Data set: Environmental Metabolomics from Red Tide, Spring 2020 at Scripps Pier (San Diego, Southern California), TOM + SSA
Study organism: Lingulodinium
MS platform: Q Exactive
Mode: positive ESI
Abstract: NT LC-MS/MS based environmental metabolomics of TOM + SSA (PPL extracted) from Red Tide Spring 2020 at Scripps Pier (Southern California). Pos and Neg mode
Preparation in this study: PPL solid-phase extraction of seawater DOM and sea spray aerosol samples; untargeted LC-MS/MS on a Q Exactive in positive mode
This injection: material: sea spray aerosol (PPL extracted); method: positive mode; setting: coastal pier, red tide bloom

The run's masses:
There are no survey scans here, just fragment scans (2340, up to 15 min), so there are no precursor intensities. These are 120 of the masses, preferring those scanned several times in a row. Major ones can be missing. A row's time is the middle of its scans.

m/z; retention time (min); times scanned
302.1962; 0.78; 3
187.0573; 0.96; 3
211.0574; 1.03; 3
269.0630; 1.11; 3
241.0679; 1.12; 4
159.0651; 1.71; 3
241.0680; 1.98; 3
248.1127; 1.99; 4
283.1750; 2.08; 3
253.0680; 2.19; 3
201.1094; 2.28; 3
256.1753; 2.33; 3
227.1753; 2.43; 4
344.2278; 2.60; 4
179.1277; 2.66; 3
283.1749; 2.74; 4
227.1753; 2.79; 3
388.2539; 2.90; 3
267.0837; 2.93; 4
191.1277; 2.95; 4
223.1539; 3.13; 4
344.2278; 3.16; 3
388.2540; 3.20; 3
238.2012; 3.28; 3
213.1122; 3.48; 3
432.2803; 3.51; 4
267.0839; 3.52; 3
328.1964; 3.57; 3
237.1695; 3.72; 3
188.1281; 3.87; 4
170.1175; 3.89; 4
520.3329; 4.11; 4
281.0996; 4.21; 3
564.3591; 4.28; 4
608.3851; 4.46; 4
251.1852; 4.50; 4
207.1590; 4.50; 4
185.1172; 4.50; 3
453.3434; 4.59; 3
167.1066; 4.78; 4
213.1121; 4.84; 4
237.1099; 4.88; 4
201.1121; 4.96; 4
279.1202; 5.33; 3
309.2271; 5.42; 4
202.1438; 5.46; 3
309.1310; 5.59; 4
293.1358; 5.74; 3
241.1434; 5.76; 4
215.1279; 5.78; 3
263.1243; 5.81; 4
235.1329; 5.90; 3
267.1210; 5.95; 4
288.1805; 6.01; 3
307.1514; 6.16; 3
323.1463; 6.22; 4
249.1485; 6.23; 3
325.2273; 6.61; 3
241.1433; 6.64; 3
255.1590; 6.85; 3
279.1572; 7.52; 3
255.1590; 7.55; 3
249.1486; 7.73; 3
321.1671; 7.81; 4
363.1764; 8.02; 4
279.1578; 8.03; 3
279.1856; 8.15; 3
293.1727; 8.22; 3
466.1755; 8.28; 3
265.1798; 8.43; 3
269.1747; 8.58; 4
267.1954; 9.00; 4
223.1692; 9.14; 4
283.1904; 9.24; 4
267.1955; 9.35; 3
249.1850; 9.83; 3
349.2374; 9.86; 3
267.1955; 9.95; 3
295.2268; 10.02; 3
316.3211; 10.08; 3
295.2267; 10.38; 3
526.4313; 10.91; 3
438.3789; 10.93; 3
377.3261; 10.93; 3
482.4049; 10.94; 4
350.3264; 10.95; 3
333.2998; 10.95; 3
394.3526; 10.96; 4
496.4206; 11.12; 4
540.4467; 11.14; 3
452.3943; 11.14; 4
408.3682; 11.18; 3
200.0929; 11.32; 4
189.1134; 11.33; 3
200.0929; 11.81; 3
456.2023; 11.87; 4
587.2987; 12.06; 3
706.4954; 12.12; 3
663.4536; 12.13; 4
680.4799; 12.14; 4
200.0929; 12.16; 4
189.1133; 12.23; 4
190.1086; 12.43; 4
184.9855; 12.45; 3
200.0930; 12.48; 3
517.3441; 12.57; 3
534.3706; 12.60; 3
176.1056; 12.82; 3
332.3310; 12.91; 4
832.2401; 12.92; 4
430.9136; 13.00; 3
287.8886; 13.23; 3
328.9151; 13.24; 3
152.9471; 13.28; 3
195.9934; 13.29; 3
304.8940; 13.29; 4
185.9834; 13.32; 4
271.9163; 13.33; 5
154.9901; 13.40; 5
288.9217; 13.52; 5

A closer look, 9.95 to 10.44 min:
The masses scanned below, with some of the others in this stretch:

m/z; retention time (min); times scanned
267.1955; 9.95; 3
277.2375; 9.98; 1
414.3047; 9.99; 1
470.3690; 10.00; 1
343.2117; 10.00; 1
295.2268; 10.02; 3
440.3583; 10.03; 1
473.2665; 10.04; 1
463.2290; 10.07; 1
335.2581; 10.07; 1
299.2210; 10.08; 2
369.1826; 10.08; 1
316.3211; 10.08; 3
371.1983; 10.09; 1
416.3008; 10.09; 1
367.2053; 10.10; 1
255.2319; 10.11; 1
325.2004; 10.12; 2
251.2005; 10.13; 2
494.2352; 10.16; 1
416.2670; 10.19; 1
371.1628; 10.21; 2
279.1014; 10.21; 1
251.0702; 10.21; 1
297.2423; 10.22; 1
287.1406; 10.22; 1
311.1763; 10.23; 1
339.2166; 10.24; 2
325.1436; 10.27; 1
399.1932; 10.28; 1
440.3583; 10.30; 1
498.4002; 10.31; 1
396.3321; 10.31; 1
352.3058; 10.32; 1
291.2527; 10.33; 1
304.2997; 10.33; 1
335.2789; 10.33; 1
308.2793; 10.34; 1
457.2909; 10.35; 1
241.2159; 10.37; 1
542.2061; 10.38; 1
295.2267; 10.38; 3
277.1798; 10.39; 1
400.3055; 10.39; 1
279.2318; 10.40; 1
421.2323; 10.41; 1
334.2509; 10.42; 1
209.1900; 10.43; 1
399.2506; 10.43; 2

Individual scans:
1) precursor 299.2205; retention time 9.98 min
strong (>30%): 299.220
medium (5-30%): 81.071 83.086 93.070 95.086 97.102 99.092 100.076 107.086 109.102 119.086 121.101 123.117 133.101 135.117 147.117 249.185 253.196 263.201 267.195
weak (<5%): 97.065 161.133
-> Precursor loses CH4O to 267.195, 2 H2O to 263.201. Low-mass fragments fit 135.117 C10H15+, 123.117 C9H15+, 109.102 C8H13+, 107.086 C8H11+, 99.092 C5H11N2+, 97.102 C7H13+, 97.065 C6H9O+, 95.086 C7H11+, 93.070 C7H9+, 83.086 C6H11+, 81.071 C6H9+.

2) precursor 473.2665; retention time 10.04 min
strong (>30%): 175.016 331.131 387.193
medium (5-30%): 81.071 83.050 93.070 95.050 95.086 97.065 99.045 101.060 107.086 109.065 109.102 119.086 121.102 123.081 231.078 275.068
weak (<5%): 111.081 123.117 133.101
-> Tentative formulas, best first: C24H42O7P+, score 0.39. Low-mass fragments fit 119.086 C9H11+, 109.102 C8H13+, 109.065 C7H9O+, 107.086 C8H11+, 101.060 C5H9O2+, 99.045 C5H7O2+, 97.065 C6H9O+, 95.086 C7H11+, 95.050 C6H7O+, 93.070 C7H9+, 83.050 C5H7O+, 81.071 C6H9+.

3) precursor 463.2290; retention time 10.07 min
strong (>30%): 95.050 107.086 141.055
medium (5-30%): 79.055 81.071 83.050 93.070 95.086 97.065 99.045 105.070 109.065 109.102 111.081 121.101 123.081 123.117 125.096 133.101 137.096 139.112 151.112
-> Low-mass fragments fit 151.112 C10H15O+, 141.055 C7H9O3+, 139.112 C9H15O+, 125.096 C8H13O+, 123.117 C9H15+, 111.081 C7H11O+, 109.102 C8H13+, 109.065 C7H9O+, 107.086 C8H11+, 105.070 C8H9+, 99.045 C5H7O2+, 97.065 C6H9O+, 95.086 C7H11+, 95.050 C6H7O+, 93.070 C7H9+, 83.050 C5H7O+, 81.071 C6H9+, 79.055 C6H7+.

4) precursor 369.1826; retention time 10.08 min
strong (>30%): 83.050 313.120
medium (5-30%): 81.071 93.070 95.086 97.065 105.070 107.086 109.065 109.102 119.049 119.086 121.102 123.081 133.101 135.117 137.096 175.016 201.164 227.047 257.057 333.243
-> Tentative formulas, best first: C19H30O5P+, score 0.54. If right, neutral C19H29O5P, [M+H]+. Assuming C19H30O5P+: peaks explained: 313.120 C15H22O5P+, 257.057 C11H14O5P+, 227.047 C10H12O4P+, 201.164 C15H21+, 175.016 C6H8O4P+, 135.117 C10H15+, 119.086 C9H11+, 119.049 C8H7O+, 109.102 C8H13+, 109.065 C7H9O+, 107.086 C8H11+, 105.070 C8H9+, 97.065 C6H9O+, 95.086 C7H11+, 93.070 C7H9+, 83.050 C5H7O+, 81.071 C6H9+. Precursor loses C4H8 to 313.120.

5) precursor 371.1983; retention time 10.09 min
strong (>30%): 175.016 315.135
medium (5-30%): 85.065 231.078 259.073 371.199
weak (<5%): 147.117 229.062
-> Best ion formula, uncertain: C21H27N2O4+. (p = 0.74).
Fragment ions: 85.065: C5H9O+; 259.073: C13H11N2O4+; 315.135: C17H19N2O4+ (C4H8 lost); 371.199: C21H27N2O4+ precursor

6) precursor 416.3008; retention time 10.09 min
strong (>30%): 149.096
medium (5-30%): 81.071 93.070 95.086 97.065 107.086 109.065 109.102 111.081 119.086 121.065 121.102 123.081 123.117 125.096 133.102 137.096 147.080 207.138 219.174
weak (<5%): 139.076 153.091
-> C22H42NO6+; most likely C22H38O6 as [M+NH4]+. No structure assigned. (p = 0.83).
Fragment ions: 81.071: C6H9+; 93.070: C7H9+; 95.086: C7H11+; 97.065: C6H9O+; 107.086: C8H11+; 109.065: C7H9O+; 109.102: C8H13+; 111.081: C7H11O+; 119.086: C9H11+; 121.065: C8H9O+; 123.117: C9H15+; 125.096: C8H13O+; 139.076: C8H11O2+; 147.080: C10H11O+; 149.096: C10H13O+; 153.091: C9H13O2+; 207.138: C13H19O2+; 219.174: C15H23O+

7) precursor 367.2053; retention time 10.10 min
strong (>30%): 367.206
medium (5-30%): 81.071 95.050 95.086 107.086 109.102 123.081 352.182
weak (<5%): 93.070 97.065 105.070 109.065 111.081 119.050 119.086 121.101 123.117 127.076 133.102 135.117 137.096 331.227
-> Tentative formulas, best first: C27H27O+, score 0.80; C19H31N2O3S+, score 0.17. Assuming C27H27O+: peaks explained: 135.117 C10H15+, 123.117 C9H15+, 119.086 C9H11+, 119.050 C8H7O+, 111.081 C7H11O+, 109.102 C8H13+, 109.065 C7H9O+, 107.086 C8H11+, 105.070 C8H9+, 97.065 C6H9O+, 95.086 C7H11+, 95.050 C6H7O+, 93.070 C7H9+, 81.071 C6H9+.

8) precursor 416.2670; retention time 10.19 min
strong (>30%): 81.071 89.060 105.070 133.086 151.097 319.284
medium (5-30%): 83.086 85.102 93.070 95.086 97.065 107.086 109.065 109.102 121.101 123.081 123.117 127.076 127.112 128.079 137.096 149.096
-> [M+NH4]+ of C18H38O7S; probably 2-[2-(2-dodecoxyethoxy)ethoxy]ethyl hydrogen sulfate, CCCCCCCCCCCCOCCOCCOCCOS(=O)(=O)O or a near isomer. (p = 0.71).
Fragment ions: 81.071: C6H9+; 83.086: C6H11+; 85.102: C6H13+; 89.060: C4H9O2+; 93.070: C7H9+; 95.086: C7H11+; 97.065: C6H9O+; 105.070: C8H9+; 107.086: C8H11+; 109.065: C7H9O+; 109.102: C8H13+; 123.117: C9H15+; 127.076: C7H11O2+; 127.112: C8H15O+; 149.096: C10H13O+; 151.097: C6H15O4+; 319.284: C18H39O4+ (H3NO3S lost)

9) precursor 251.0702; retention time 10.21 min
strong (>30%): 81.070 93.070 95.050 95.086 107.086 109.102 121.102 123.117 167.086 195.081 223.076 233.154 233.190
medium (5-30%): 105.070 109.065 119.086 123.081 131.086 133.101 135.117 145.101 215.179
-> Ion formula C16H11O3+; adduct and structure open.

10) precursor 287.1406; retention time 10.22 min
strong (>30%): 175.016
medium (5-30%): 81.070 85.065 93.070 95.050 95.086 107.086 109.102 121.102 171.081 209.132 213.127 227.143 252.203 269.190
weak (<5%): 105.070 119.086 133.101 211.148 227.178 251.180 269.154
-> Tentative formulas, best first: C14H24O4P+, score 0.50; C19H20NaO+, score 0.10. Low-mass fragments fit 109.102 C8H13+, 107.086 C8H11+, 95.086 C7H11+, 95.050 C6H7O+, 93.070 C7H9+, 85.065 C5H9O+, 81.070 C6H9+.

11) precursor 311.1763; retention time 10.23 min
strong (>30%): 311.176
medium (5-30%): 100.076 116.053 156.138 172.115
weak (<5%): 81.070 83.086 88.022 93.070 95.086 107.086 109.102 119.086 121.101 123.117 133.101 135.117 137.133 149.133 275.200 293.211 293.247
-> Low-mass fragments fit 156.138 C9H18NO+, 149.133 C11H17+, 137.133 C10H17+, 135.117 C10H15+, 123.117 C9H15+, 119.086 C9H11+, 109.102 C8H13+, 107.086 C8H11+, 100.076 C5H10NO+, 95.086 C7H11+, 93.070 C7H9+, 83.086 C6H11+, 81.070 C6H9+.

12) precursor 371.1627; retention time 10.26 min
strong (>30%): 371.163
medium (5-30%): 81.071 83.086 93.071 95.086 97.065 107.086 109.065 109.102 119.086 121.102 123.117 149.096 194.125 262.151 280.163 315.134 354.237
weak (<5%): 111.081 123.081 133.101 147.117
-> Low-mass fragments fit 149.096 C10H13O+, 147.117 C11H15+, 123.117 C9H15+, 119.086 C9H11+, 111.081 C7H11O+, 109.102 C8H13+, 109.065 C7H9O+, 107.086 C8H11+, 97.065 C6H9O+, 95.086 C7H11+, 93.071 C7H9+, 83.086 C6H11+, 81.071 C6H9+.

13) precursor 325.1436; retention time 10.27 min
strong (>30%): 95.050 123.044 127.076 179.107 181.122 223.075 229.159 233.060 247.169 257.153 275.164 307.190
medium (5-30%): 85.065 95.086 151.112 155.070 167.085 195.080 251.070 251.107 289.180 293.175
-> Best ion formula, uncertain: C20H21O4+. (p = 0.65).
Fragment ions: 85.065: C5H9O+; 95.050: C6H7O+; 95.086: C7H11+; 123.044: C7H7O2+; 127.076: C7H11O2+; 151.112: C10H15O+; 155.070: C8H11O3+; 167.085: C13H11+; 179.107: C11H15O2+; 195.080: C14H11O+; 223.075: C15H11O2+; 251.070: C16H11O3+ (C4H10O lost); 251.107: C17H15O2+ (C3H6O2 lost)

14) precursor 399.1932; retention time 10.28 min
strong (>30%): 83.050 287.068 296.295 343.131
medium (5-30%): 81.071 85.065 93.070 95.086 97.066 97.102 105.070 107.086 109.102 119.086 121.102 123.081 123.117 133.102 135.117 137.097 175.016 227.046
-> Precursor loses C4H8 to 343.131. Low-mass fragments fit 135.117 C10H15+, 123.117 C9H15+, 119.086 C9H11+, 109.102 C8H13+, 107.086 C8H11+, 105.070 C8H9+, 97.102 C7H13+, 97.066 C6H9O+, 95.086 C7H11+, 93.070 C7H9+, 85.065 C5H9O+, 83.050 C5H7O+, 81.071 C6H9+.

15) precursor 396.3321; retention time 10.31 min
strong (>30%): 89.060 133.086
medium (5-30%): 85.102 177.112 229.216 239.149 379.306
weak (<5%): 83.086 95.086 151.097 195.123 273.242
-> Tentatively 2-[2-[2-[2-(2-decoxyethoxy)ethoxy]ethoxy]ethoxy]ethanol, CCCCCCCCCCOCCOCCOCCOCCOCCO or a related isomer (C20H42O6, [M+NH4]+). (p = 0.51).
Fragment ions: 85.102: C6H13+; 89.060: C4H9O2+; 151.097: C6H15O4+; 177.112: C8H17O4+; 239.149: C10H23O6+; 379.306: C20H43O6+ (NH3 lost)

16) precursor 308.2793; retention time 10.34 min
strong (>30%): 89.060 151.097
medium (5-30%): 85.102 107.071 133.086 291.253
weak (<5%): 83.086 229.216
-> Tentatively 2-[2-(2-decoxyethoxy)ethoxy]ethanol, CCCCCCCCCCOCCOCCOCCO or a related isomer (C16H34O4, [M+NH4]+). (p = 0.56). Likely class: Organooxygen compounds.
Fragment ions: 85.102: C6H13+; 107.071: C4H11O3+; 151.097: C6H15O4+; 291.253: C16H35O4+ (NH3 lost)

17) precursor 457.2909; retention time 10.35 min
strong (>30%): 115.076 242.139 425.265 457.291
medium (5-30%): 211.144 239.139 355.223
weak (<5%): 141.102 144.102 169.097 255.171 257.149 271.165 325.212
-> Best ion formula, uncertain: C23H41N2O7+. (p = 0.64).
Fragment ions: 115.076: C6H11O2+; 211.144: C11H19N2O2+; 239.139: C12H19N2O3+; 242.139: C12H20NO4+; 325.212: C17H29N2O4+; 355.223: C18H31N2O5+; 425.265: C22H37N2O6+ (CH4O lost); 457.291: C23H41N2O7+ precursor

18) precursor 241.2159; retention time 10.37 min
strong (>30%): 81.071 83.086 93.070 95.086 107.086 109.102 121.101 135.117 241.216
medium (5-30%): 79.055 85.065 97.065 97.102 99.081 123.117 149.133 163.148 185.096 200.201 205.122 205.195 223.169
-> C15H29O2+; most likely C15H28O2 as [M+H]+. No structure assigned. (p = 0.85).
Fragment ions: 79.055: C6H7+; 81.071: C6H9+; 83.086: C6H11+; 85.065: C5H9O+; 93.070: C7H9+; 95.086: C7H11+; 97.065: C6H9O+; 97.102: C7H13+; 99.081: C6H11O+; 107.086: C8H11+; 109.102: C8H13+; 123.117: C9H15+; 163.148: C12H19+; 205.195: C15H25+ (2 H2O lost); 241.216: C15H29O2+ precursor

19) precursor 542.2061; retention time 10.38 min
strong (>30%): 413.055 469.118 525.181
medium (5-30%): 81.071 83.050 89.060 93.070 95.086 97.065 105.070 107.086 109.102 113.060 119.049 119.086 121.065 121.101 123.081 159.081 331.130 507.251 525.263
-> Best ion formula, uncertain: C25H38NO8P2+. This scan alone may not settle the call. (p = 0.73).
Fragment ions: 81.071: C6H9+; 83.050: C5H7O+; 89.060: C4H9O2+; 93.070: C7H9+; 95.086: C7H11+; 97.065: C6H9O+; 105.070: C8H9+; 107.086: C8H11+; 109.102: C8H13+; 113.060: C6H9O2+; 119.049: C8H7O+; 119.086: C9H11+; 121.065: C8H9O+; 159.081: C11H11O+; 469.118: C21H27O8P2+ (C4H11N lost); 525.181: C25H35O8P2+ (NH3 lost)

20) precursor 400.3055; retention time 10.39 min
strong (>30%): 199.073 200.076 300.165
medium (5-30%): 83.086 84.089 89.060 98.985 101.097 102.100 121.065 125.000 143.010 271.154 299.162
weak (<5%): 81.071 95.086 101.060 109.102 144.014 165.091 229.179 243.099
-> C22H42NO5+; most likely C22H38O5 as [M+NH4]+. No structure assigned. Much of the strong signal is not assigned to this ion.

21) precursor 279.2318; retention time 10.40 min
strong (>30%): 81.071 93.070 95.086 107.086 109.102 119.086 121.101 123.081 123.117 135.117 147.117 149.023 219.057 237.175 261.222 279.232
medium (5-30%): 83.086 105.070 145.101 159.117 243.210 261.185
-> Ion formula C18H31O2+; adduct and structure open. (p = 1.00).
Fragment ions: 81.071: C6H9+; 83.086: C6H11+; 93.070: C7H9+; 95.086: C7H11+; 105.070: C8H9+; 107.086: C8H11+; 109.102: C8H13+; 119.086: C9H11+; 123.117: C9H15+; 135.117: C10H15+; 145.101: C11H13+; 147.117: C11H15+; 261.222: C18H29O+ (H2O lost); 279.232: C18H31O2+ precursor

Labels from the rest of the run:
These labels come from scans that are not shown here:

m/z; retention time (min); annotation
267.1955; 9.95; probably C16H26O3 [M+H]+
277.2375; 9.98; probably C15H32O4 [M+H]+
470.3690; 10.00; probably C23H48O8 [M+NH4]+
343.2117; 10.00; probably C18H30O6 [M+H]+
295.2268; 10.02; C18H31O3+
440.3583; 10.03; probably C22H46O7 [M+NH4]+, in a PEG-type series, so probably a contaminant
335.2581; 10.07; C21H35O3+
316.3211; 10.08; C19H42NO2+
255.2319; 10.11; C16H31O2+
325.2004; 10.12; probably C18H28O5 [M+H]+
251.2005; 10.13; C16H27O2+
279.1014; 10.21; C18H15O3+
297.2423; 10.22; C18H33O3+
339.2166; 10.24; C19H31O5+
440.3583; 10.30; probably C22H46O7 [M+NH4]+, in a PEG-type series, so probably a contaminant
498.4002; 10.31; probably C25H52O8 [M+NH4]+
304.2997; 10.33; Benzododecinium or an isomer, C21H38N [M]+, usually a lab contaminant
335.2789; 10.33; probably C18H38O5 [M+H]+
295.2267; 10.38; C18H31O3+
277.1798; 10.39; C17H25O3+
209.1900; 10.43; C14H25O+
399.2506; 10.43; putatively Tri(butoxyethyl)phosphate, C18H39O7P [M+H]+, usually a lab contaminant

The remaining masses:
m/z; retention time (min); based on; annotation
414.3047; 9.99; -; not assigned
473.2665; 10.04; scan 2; not assigned
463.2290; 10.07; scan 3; not assigned
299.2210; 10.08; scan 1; not assigned
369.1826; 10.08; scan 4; not assigned
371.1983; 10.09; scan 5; tentatively C21H27N2O4+
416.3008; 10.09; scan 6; probably C22H38O6 [M+NH4]+
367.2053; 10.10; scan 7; not assigned
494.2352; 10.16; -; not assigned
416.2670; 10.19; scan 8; likely 2-[2-(2-dodecoxyethoxy)ethoxy]ethyl hydrogen sulfate or an isomer, C18H38O7S [M+NH4]+, usually a lab contaminant
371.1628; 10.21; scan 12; not assigned
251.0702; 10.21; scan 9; probably C16H11O3+
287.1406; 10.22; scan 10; not assigned
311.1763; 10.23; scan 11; not assigned
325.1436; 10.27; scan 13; tentatively C20H21O4+
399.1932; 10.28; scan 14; not assigned
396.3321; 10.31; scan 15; tentatively 2-[2-[2-[2-(2-decoxyethoxy)ethoxy]ethoxy]ethoxy]ethanol or an isomer, C20H42O6 [M+NH4]+, usually a lab contaminant
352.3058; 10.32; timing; probably [M+NH4]+ of the molecule that gives 335.2789 (C18H38O5)
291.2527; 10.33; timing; probably [M+H]+ of the molecule that gives 308.2793 (tentatively 2-[2-(2-decoxyethoxy)ethoxy]ethanol or an isomer), usually a lab contaminant
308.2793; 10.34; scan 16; tentatively 2-[2-(2-decoxyethoxy)ethoxy]ethanol or an isomer, C16H34O4 [M+NH4]+, usually a lab contaminant
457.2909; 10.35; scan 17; tentatively C23H41N2O7+
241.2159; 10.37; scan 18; probably C15H28O2 [M+H]+
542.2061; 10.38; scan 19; tentatively C25H38NO8P2+
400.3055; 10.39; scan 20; probably C22H38O5 [M+NH4]+ (the spectrum may be mixed)
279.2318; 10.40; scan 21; C18H31O2+
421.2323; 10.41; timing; probably [M+Na]+ of the molecule that gives 399.2506 (putatively Tri(butoxyethyl)phosphate), usually a lab contaminant
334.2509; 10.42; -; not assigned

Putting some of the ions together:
- At 10.33 min, 2 masses probably come from one molecule, C18H38O5: 335.2789 [M+H]+ and 352.3058 [M+NH4]+.
- At 10.34 min, 2 masses probably come from one molecule, tentatively 2-[2-(2-decoxyethoxy)ethoxy]ethanol or an isomer (C16H34O4), usually a lab contaminant: 308.2793 [M+NH4]+ and 291.2527 [M+H]+.
- At 10.43 min, 2 masses probably come from one molecule, putatively Tri(butoxyethyl)phosphate (C18H39O7P), usually a lab contaminant: 399.2506 [M+H]+ and 421.2323 [M+Na]+.